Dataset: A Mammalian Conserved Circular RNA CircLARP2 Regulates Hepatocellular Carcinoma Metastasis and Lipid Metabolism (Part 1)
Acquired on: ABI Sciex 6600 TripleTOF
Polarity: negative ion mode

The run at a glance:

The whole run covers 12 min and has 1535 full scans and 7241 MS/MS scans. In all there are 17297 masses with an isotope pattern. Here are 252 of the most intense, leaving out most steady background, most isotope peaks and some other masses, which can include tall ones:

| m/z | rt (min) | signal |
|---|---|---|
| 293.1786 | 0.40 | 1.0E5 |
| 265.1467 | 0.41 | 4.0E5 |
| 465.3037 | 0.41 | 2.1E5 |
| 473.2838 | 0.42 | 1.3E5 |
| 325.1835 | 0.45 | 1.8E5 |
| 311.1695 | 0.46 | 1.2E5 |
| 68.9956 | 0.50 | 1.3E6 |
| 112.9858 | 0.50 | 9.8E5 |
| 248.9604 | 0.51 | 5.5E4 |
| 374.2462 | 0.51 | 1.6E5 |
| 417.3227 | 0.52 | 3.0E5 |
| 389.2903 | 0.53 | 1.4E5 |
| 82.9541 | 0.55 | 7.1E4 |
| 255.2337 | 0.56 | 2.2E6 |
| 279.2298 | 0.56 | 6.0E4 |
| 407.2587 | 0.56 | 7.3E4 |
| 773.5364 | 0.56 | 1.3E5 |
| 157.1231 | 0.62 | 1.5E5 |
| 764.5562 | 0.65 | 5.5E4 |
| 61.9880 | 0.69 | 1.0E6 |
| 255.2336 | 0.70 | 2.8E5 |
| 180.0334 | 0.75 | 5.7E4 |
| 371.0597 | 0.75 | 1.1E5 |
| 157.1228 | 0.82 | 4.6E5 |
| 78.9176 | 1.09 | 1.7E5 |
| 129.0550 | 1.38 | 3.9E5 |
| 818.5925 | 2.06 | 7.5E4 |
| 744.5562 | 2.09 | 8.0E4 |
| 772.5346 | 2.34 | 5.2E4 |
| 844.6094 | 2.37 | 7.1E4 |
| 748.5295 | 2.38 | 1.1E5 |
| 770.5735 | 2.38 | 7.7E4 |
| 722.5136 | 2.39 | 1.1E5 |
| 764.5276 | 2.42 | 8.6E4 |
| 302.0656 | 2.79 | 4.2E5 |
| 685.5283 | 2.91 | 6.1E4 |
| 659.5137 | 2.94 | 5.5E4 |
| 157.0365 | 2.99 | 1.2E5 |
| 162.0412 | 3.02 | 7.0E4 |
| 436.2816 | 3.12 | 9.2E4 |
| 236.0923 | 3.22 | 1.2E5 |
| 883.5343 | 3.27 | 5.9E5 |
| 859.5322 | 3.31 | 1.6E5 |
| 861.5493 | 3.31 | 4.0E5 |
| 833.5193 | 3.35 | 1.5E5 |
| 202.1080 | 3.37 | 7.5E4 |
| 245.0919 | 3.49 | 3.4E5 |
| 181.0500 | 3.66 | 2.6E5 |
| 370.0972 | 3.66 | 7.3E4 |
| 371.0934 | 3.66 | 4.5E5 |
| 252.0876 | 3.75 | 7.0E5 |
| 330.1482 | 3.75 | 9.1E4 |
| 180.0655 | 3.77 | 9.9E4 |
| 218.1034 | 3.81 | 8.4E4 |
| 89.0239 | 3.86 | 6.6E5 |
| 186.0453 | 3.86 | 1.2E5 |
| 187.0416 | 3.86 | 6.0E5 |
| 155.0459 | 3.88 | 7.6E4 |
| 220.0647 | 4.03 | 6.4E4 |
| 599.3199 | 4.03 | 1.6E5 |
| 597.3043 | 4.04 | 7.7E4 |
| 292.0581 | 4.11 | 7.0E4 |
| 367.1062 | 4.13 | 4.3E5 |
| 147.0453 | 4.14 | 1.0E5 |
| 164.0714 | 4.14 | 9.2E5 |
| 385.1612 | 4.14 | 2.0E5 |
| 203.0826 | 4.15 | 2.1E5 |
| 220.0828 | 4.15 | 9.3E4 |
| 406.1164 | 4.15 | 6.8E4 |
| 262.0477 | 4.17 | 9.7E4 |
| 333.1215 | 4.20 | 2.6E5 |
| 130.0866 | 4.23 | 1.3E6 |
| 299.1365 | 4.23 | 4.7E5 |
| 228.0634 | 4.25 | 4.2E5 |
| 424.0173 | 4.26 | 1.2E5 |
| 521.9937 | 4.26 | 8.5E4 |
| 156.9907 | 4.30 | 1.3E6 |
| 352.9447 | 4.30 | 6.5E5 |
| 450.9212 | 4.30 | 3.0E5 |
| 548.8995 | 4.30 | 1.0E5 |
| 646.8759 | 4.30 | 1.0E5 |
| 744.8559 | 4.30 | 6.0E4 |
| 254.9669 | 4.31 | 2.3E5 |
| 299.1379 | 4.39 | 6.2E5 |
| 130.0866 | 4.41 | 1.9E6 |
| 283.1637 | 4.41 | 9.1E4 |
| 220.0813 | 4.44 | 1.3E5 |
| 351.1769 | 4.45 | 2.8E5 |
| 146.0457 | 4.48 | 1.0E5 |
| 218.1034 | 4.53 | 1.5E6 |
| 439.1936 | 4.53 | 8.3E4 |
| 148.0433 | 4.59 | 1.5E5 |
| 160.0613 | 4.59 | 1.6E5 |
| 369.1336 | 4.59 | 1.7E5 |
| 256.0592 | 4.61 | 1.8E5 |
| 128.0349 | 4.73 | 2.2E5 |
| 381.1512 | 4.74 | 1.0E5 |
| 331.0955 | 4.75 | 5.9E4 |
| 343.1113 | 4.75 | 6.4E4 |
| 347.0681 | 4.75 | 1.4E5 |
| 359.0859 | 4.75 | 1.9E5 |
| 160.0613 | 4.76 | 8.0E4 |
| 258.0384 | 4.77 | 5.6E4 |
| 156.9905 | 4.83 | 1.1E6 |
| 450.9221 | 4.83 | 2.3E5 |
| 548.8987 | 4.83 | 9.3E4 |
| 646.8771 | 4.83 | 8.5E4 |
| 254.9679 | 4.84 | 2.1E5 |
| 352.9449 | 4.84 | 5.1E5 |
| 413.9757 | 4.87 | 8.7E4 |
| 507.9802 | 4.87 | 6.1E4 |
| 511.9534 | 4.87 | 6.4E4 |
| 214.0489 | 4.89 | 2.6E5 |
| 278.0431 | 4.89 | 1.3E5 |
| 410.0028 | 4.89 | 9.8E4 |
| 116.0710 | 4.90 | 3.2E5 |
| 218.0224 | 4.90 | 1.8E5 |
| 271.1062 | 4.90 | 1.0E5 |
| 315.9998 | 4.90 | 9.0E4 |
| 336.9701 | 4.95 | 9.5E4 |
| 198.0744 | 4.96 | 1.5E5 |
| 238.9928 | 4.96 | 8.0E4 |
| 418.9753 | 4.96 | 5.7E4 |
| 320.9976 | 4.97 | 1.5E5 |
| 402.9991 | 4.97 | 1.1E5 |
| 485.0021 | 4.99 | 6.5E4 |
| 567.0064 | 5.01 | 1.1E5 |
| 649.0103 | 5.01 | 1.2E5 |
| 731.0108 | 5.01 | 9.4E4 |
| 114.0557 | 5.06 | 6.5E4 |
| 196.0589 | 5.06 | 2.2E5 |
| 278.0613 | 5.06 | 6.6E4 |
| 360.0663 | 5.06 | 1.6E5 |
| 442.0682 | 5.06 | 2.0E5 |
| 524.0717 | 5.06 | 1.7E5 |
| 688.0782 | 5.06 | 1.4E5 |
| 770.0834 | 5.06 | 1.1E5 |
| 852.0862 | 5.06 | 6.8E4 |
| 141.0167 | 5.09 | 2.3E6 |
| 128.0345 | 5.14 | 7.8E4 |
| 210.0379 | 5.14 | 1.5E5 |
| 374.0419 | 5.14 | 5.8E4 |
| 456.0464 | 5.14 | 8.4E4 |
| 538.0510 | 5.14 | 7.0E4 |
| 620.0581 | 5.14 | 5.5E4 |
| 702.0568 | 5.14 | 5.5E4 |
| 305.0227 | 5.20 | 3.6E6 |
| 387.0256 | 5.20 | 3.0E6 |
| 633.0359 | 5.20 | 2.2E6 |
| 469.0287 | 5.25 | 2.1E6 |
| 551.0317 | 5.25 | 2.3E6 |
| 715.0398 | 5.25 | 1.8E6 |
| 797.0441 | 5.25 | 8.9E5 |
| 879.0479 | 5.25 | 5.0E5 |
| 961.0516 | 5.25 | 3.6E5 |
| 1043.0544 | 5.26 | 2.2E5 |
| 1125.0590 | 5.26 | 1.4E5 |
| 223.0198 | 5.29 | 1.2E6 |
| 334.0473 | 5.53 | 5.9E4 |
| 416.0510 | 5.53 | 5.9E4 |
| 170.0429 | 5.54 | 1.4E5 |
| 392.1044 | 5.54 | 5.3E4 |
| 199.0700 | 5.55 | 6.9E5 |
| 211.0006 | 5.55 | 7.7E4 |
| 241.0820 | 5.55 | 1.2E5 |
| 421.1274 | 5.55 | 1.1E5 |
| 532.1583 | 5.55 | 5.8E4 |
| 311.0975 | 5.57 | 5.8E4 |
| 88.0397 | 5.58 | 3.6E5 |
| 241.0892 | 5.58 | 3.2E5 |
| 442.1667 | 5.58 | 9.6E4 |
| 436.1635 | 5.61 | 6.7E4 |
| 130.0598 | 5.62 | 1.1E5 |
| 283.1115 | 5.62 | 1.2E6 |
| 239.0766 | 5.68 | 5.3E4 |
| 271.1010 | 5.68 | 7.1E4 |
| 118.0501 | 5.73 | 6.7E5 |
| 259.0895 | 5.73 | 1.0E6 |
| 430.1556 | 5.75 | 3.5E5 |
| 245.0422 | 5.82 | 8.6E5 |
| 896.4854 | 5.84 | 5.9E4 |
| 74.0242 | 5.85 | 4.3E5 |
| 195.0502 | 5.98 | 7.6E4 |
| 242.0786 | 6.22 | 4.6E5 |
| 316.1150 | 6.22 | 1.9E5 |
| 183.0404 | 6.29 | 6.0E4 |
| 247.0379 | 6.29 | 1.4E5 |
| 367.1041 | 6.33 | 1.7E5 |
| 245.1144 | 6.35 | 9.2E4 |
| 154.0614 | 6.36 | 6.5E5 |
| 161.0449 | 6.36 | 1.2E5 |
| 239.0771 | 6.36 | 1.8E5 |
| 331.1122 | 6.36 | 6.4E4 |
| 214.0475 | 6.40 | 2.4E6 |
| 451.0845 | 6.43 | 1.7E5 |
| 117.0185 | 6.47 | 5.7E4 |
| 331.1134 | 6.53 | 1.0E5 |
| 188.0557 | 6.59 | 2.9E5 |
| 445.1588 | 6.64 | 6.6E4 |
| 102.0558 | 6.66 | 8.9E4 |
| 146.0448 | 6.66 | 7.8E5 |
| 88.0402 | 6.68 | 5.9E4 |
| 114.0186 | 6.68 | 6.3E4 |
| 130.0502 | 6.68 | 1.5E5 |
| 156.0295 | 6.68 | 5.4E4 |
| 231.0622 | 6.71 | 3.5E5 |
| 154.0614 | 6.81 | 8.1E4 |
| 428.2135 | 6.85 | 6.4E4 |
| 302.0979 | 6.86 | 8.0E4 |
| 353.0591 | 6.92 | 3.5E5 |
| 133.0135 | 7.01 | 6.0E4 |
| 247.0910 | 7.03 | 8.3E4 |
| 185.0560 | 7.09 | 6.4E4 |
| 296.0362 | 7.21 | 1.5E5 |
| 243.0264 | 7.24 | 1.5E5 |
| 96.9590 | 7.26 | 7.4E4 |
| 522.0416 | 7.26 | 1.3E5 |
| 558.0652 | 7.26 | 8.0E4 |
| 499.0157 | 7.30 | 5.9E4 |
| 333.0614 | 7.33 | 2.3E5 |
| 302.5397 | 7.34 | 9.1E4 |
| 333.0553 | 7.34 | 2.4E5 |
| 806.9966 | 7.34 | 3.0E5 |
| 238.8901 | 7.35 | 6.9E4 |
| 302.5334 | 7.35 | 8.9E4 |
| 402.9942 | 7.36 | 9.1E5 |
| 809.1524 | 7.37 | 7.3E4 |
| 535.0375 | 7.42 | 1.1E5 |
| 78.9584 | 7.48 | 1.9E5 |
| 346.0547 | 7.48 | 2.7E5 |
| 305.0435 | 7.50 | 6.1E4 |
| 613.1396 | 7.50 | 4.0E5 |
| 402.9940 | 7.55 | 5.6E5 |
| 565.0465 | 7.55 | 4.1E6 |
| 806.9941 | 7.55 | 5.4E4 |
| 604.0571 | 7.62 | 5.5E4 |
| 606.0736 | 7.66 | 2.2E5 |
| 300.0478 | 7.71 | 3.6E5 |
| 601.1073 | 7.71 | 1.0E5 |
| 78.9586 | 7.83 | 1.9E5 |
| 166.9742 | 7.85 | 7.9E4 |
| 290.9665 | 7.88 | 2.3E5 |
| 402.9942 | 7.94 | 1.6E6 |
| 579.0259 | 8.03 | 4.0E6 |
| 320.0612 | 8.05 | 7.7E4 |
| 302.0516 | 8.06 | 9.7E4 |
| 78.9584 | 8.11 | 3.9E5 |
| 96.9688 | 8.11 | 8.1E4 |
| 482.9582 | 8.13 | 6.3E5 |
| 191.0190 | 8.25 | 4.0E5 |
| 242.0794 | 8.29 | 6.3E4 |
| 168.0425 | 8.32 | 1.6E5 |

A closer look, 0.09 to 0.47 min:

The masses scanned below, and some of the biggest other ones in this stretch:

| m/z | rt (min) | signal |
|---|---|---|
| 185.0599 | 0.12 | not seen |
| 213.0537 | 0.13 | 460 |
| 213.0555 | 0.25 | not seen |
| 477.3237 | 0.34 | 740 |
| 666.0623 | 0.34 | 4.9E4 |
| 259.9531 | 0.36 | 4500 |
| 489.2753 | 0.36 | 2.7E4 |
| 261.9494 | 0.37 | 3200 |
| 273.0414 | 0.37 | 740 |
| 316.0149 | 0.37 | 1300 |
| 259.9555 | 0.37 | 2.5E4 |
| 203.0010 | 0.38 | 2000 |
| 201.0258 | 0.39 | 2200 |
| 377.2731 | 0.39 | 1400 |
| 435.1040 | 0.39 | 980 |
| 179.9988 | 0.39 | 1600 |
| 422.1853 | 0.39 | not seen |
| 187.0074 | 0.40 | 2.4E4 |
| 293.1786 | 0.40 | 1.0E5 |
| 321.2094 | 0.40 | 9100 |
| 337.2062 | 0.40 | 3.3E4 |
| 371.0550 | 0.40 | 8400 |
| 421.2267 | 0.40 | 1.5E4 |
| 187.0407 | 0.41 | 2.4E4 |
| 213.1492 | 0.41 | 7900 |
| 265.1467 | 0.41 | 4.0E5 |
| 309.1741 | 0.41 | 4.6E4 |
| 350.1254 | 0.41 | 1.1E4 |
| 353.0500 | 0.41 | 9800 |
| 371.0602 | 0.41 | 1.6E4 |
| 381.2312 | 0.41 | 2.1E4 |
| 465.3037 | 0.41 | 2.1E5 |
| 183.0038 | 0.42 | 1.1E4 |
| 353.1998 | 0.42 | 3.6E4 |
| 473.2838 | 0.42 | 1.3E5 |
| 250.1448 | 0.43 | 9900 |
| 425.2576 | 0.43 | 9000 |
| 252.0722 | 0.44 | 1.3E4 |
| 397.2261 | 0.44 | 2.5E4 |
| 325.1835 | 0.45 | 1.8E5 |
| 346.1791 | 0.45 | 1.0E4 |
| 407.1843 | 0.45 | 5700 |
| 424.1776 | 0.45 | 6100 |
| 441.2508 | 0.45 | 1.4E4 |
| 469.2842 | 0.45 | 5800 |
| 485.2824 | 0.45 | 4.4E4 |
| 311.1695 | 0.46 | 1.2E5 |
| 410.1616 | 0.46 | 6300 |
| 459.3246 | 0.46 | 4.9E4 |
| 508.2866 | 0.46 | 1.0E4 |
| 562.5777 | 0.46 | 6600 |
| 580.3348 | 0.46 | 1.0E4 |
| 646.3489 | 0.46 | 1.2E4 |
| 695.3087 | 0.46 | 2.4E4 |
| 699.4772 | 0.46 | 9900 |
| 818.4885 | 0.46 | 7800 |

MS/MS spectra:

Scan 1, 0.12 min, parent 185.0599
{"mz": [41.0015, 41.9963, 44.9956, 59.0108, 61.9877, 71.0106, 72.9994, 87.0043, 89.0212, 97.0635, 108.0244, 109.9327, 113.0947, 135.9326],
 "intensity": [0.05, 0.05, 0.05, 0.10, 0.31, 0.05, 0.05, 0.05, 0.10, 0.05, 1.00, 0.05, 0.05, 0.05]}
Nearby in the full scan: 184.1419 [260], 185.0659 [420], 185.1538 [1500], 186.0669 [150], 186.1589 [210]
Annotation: Ion formula probably C12H9O2-. May be an in-source fragment. Some main peaks are unassigned, so the spectrum may be mixed.

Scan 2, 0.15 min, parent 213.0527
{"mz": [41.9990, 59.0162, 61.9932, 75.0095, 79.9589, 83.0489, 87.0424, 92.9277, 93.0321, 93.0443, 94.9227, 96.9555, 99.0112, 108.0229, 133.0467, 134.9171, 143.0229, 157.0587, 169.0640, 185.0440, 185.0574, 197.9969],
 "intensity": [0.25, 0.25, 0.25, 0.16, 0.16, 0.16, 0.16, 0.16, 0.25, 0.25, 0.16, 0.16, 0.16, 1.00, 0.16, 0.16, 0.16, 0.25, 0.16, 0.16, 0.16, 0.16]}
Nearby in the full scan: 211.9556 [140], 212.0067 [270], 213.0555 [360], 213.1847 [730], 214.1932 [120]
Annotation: By mass alone: 75.0095 C2H3O3-. The spectrum may be mixed.

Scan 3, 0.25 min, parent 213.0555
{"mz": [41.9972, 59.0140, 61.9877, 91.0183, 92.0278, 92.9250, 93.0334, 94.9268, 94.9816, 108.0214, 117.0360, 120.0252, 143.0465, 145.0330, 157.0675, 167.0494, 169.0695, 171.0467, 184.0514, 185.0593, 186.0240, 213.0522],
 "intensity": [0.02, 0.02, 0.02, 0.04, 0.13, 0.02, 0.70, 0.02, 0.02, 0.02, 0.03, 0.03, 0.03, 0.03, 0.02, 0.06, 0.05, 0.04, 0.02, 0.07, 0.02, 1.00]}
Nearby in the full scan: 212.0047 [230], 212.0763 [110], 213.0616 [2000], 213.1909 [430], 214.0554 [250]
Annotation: Mass differences fit CO to 185.0593. Formula candidates: C13H9O3- 0.92. Under C13H9O3-: assigned product ions: 185.0593 C12H9O2-, 167.0494 C12H7O-, 93.0334 C6H5O-.

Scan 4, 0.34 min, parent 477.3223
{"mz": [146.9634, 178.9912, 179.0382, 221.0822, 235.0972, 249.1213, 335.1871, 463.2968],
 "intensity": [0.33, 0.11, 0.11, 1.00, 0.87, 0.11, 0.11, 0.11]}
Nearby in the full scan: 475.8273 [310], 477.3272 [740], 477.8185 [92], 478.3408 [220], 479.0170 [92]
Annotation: Ion formula probably C28H45O6-. This scan alone may not settle the call. Confidence 0.72.
Peak formulas, by exact mass: 221.0822 C12H13O4- | 235.0972 C13H15O4- | 335.1871 C19H27O5-

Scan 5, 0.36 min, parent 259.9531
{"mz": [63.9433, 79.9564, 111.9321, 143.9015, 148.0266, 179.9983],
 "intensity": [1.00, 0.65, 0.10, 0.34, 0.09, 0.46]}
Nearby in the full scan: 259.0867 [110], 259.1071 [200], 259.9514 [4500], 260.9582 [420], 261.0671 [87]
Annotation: Likely inorganic or metal-containing ion. Confidence 0.80.

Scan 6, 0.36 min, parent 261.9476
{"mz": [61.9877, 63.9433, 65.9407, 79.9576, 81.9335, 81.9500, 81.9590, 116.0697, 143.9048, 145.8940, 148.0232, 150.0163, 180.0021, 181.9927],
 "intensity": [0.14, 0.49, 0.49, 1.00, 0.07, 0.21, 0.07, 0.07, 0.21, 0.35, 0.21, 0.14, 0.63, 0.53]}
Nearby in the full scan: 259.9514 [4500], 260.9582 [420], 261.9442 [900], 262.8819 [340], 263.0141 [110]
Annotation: Likely inorganic or metal-containing ion. Confidence 0.80.

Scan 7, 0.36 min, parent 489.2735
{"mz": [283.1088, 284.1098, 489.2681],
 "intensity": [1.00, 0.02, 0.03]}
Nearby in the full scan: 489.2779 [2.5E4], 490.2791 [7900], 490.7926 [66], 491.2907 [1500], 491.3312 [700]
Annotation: C28H42O5P-; most likely C28H43O5P as [M-H]-. No structure assigned. Confidence 0.78.
Peak formulas, by exact mass: 283.1088 C14H20O4P-

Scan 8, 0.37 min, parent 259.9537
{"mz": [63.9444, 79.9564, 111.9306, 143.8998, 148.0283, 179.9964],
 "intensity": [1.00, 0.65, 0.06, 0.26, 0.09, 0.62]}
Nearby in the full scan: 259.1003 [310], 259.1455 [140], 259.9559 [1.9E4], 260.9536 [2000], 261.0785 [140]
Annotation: Likely inorganic or metal-containing ion. Confidence 0.80.

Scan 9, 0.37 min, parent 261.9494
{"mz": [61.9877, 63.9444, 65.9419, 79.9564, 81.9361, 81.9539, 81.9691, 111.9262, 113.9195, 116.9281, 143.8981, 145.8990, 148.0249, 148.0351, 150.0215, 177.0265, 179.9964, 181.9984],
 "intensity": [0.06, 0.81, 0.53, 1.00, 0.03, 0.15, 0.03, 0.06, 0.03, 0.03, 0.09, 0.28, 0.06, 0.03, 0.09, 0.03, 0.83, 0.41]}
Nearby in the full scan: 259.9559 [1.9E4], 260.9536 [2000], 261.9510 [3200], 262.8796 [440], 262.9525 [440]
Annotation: Likely inorganic or metal-containing ion. Confidence 0.80.

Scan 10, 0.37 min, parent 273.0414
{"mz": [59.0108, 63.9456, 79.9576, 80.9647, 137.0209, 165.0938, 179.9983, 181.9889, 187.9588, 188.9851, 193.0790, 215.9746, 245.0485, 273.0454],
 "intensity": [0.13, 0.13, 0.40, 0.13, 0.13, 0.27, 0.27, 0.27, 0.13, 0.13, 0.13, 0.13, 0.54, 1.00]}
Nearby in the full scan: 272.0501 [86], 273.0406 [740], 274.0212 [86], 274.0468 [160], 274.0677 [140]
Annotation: C11H13O6S-; most likely C11H14O6S as [M-H]-. No structure assigned. This scan alone may not settle the call. Confidence 0.80.
Peak formulas, by exact mass: 80.9647 HO3S- | 188.9851 C6H5O5S- | 245.0485 C10H13O5S- | 273.0454 C11H13O6S- (precursor)

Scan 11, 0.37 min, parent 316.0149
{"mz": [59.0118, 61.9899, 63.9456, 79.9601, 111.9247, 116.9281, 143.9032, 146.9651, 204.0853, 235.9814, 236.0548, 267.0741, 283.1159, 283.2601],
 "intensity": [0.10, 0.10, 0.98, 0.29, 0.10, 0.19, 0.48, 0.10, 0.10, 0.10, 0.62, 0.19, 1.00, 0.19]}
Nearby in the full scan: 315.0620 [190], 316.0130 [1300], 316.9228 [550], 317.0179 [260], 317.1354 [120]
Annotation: Likely inorganic or metal-containing ion. This scan alone may not settle the call. Confidence 0.76.

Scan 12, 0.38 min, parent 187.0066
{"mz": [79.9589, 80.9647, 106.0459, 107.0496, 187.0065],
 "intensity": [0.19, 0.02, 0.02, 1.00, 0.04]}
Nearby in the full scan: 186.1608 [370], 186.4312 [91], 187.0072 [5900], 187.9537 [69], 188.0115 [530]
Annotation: [M-H]- of C7H8O4S, probably p-Cresol sulfate, Cc1ccc(OS(=O)(=O)O)cc1. Confidence 0.74. Likely class: Organic sulfuric acids and derivatives.
Candidates for C7H8O4S [M-H]-, with the chance of each: p-Cresol sulfate, Cc1ccc(OS(=O)(=O)O)cc1, p=0.74 | o-cresol sulfate, Cc1ccccc1OS(=O)(=O)O, p=0.05 | something else, p=0.21
Peak formulas, by exact mass: 107.0496 C7H7O- | 187.0065 C7H7O4S- (precursor)

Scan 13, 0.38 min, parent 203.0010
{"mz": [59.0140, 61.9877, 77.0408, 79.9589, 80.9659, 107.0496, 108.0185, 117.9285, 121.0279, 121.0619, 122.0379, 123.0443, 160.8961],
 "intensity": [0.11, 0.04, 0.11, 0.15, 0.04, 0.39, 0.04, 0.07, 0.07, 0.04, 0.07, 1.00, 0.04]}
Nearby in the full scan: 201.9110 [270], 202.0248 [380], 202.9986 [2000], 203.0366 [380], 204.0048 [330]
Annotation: C7H7O5S-; most likely C7H8O5S as [M-H]-. No structure assigned. Confidence 0.93. Likely class: Organic sulfuric acids and derivatives.
Peak formulas, by exact mass: 59.0140 C2H3O2- | 77.0408 C6H5- | 107.0496 C7H7O- | 123.0443 C7H7O2-

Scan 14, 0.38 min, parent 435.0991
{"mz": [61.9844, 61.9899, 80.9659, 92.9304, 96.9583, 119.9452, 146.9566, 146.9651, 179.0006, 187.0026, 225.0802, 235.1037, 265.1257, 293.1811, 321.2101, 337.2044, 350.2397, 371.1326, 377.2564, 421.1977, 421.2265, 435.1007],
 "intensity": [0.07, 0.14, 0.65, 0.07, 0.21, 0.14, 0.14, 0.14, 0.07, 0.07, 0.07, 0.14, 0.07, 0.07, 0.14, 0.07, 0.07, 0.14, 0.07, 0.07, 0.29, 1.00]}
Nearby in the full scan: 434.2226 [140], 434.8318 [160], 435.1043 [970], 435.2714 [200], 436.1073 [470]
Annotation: Ion formula probably C23H19N2O5S-. This scan alone may not settle the call.

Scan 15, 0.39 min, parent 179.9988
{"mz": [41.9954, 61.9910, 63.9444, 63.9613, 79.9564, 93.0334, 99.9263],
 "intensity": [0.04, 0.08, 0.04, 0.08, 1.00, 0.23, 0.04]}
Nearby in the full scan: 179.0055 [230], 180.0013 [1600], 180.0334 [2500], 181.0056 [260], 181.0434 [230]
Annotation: Likely inorganic or metal-containing ion. Confidence 0.80. The spectrum may be mixed.

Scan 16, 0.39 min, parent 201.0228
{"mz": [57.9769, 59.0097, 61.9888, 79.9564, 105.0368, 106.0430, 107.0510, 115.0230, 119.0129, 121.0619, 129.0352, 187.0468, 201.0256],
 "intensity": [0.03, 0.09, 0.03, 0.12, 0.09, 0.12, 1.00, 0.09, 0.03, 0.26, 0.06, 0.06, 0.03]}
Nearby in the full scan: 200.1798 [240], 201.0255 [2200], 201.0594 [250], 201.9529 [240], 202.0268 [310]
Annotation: C8H9O4S-; most likely C8H10O4S as [M-H]-. No structure assigned. This scan alone may not settle the call. Confidence 0.82.
Candidates for C8H10O4S [M-H]-, with the chance of each: 4-ethylphenyl hydrogen sulfate, CCc1ccc(OS(=O)(=O)O)cc1, p=0.16 | 3-ethylphenyl sulfate, CCc1cccc(OS(=O)(=O)O)c1, p=0.04 | 2,5-dimethylphenyl hydrogen sulfate, Cc1ccc(C)c(OS(=O)(=O)O)c1, p=0.03 | something else, p=0.77
Peak formulas, by exact mass: 107.0510 C7H7O- | 115.0230 C5H7OS-

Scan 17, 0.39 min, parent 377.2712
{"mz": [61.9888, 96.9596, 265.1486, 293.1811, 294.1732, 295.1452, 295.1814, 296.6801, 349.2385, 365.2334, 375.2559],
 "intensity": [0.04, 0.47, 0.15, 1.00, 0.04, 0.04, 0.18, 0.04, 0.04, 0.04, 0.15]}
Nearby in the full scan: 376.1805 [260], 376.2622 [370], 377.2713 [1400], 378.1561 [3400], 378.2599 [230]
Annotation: Formula candidates: C20H41O4S- 0.53. If right, neutral C20H42O4S, [M-H]-. Under C20H41O4S-: assigned product ions: 293.1811 C14H29O4S-, 265.1486 C12H25O4S-, 96.9596 HO4S-.

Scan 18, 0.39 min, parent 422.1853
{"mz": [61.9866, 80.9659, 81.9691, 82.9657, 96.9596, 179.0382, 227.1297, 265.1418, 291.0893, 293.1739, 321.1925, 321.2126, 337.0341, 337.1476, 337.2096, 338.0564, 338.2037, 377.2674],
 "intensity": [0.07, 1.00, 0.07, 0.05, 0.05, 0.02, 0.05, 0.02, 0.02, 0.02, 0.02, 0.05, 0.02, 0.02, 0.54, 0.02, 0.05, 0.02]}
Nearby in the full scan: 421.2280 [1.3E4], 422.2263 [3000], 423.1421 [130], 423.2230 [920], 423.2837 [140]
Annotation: Formula candidates: C18H32NO8S- 0.18.

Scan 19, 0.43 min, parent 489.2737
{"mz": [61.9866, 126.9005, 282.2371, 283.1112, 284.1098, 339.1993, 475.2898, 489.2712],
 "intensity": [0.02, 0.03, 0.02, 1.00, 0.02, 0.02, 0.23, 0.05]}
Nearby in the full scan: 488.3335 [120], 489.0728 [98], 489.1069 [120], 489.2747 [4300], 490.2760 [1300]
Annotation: C28H42O5P-; most likely C28H43O5P as [M-H]-. No structure assigned. This scan alone may not settle the call. Confidence 0.72.
Peak formulas, by exact mass: 283.1112 C14H20O4P- | 489.2712 C28H42O5P- (precursor)

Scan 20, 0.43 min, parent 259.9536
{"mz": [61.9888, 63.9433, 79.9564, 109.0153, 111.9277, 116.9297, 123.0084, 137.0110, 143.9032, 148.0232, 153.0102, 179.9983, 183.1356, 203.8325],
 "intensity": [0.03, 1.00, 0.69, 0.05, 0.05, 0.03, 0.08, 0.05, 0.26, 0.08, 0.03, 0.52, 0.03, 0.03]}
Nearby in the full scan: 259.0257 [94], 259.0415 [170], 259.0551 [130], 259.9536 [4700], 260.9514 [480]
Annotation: Likely inorganic or metal-containing ion. Confidence 0.80.

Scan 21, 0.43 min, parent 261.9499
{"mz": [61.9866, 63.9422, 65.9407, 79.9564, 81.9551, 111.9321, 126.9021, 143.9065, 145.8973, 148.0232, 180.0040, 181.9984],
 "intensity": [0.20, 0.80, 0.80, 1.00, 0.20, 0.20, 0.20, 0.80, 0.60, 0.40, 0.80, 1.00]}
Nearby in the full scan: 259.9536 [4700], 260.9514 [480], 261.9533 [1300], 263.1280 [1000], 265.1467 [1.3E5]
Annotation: Likely inorganic or metal-containing ion. Confidence 0.80.

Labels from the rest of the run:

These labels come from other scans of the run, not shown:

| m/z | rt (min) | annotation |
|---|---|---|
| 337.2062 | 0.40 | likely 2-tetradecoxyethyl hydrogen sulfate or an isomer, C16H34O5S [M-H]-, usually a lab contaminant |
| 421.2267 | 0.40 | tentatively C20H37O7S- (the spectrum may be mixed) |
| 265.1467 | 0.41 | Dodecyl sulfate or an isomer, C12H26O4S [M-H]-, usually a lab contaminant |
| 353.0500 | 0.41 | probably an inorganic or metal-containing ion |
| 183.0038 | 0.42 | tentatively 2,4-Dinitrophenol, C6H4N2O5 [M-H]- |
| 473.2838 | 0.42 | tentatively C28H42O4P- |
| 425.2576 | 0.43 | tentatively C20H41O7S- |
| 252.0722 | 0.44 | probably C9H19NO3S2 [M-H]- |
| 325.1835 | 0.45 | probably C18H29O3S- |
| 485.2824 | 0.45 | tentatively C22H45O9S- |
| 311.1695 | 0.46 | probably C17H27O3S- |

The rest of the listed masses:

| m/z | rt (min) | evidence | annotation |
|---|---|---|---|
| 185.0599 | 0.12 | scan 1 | tentatively C12H9O2- (the spectrum may be mixed) (not in the survey scan, so doubtful) |
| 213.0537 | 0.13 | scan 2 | unknown |
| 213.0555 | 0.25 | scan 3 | unknown |
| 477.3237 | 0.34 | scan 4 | tentatively C28H45O6- |
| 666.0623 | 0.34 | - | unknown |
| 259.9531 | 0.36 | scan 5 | probably an inorganic or metal-containing ion |
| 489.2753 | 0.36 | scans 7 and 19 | probably C28H43O5P [M-H]- |
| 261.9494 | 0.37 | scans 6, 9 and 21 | probably an inorganic or metal-containing ion |
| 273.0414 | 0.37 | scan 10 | probably C11H14O6S [M-H]- |
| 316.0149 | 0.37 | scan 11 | probably an inorganic or metal-containing ion |
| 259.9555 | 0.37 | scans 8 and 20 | probably an inorganic or metal-containing ion |
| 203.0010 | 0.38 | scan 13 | probably C7H8O5S [M-H]- |
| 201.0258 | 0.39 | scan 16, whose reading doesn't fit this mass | unknown |
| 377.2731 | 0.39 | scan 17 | unknown |
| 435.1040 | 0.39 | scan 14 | tentatively C23H19N2O5S- |
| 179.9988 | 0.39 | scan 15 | probably an inorganic or metal-containing ion |
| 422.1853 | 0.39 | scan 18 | unknown |
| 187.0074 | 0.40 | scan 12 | likely p-Cresol sulfate, C7H8O4S [M-H]- |
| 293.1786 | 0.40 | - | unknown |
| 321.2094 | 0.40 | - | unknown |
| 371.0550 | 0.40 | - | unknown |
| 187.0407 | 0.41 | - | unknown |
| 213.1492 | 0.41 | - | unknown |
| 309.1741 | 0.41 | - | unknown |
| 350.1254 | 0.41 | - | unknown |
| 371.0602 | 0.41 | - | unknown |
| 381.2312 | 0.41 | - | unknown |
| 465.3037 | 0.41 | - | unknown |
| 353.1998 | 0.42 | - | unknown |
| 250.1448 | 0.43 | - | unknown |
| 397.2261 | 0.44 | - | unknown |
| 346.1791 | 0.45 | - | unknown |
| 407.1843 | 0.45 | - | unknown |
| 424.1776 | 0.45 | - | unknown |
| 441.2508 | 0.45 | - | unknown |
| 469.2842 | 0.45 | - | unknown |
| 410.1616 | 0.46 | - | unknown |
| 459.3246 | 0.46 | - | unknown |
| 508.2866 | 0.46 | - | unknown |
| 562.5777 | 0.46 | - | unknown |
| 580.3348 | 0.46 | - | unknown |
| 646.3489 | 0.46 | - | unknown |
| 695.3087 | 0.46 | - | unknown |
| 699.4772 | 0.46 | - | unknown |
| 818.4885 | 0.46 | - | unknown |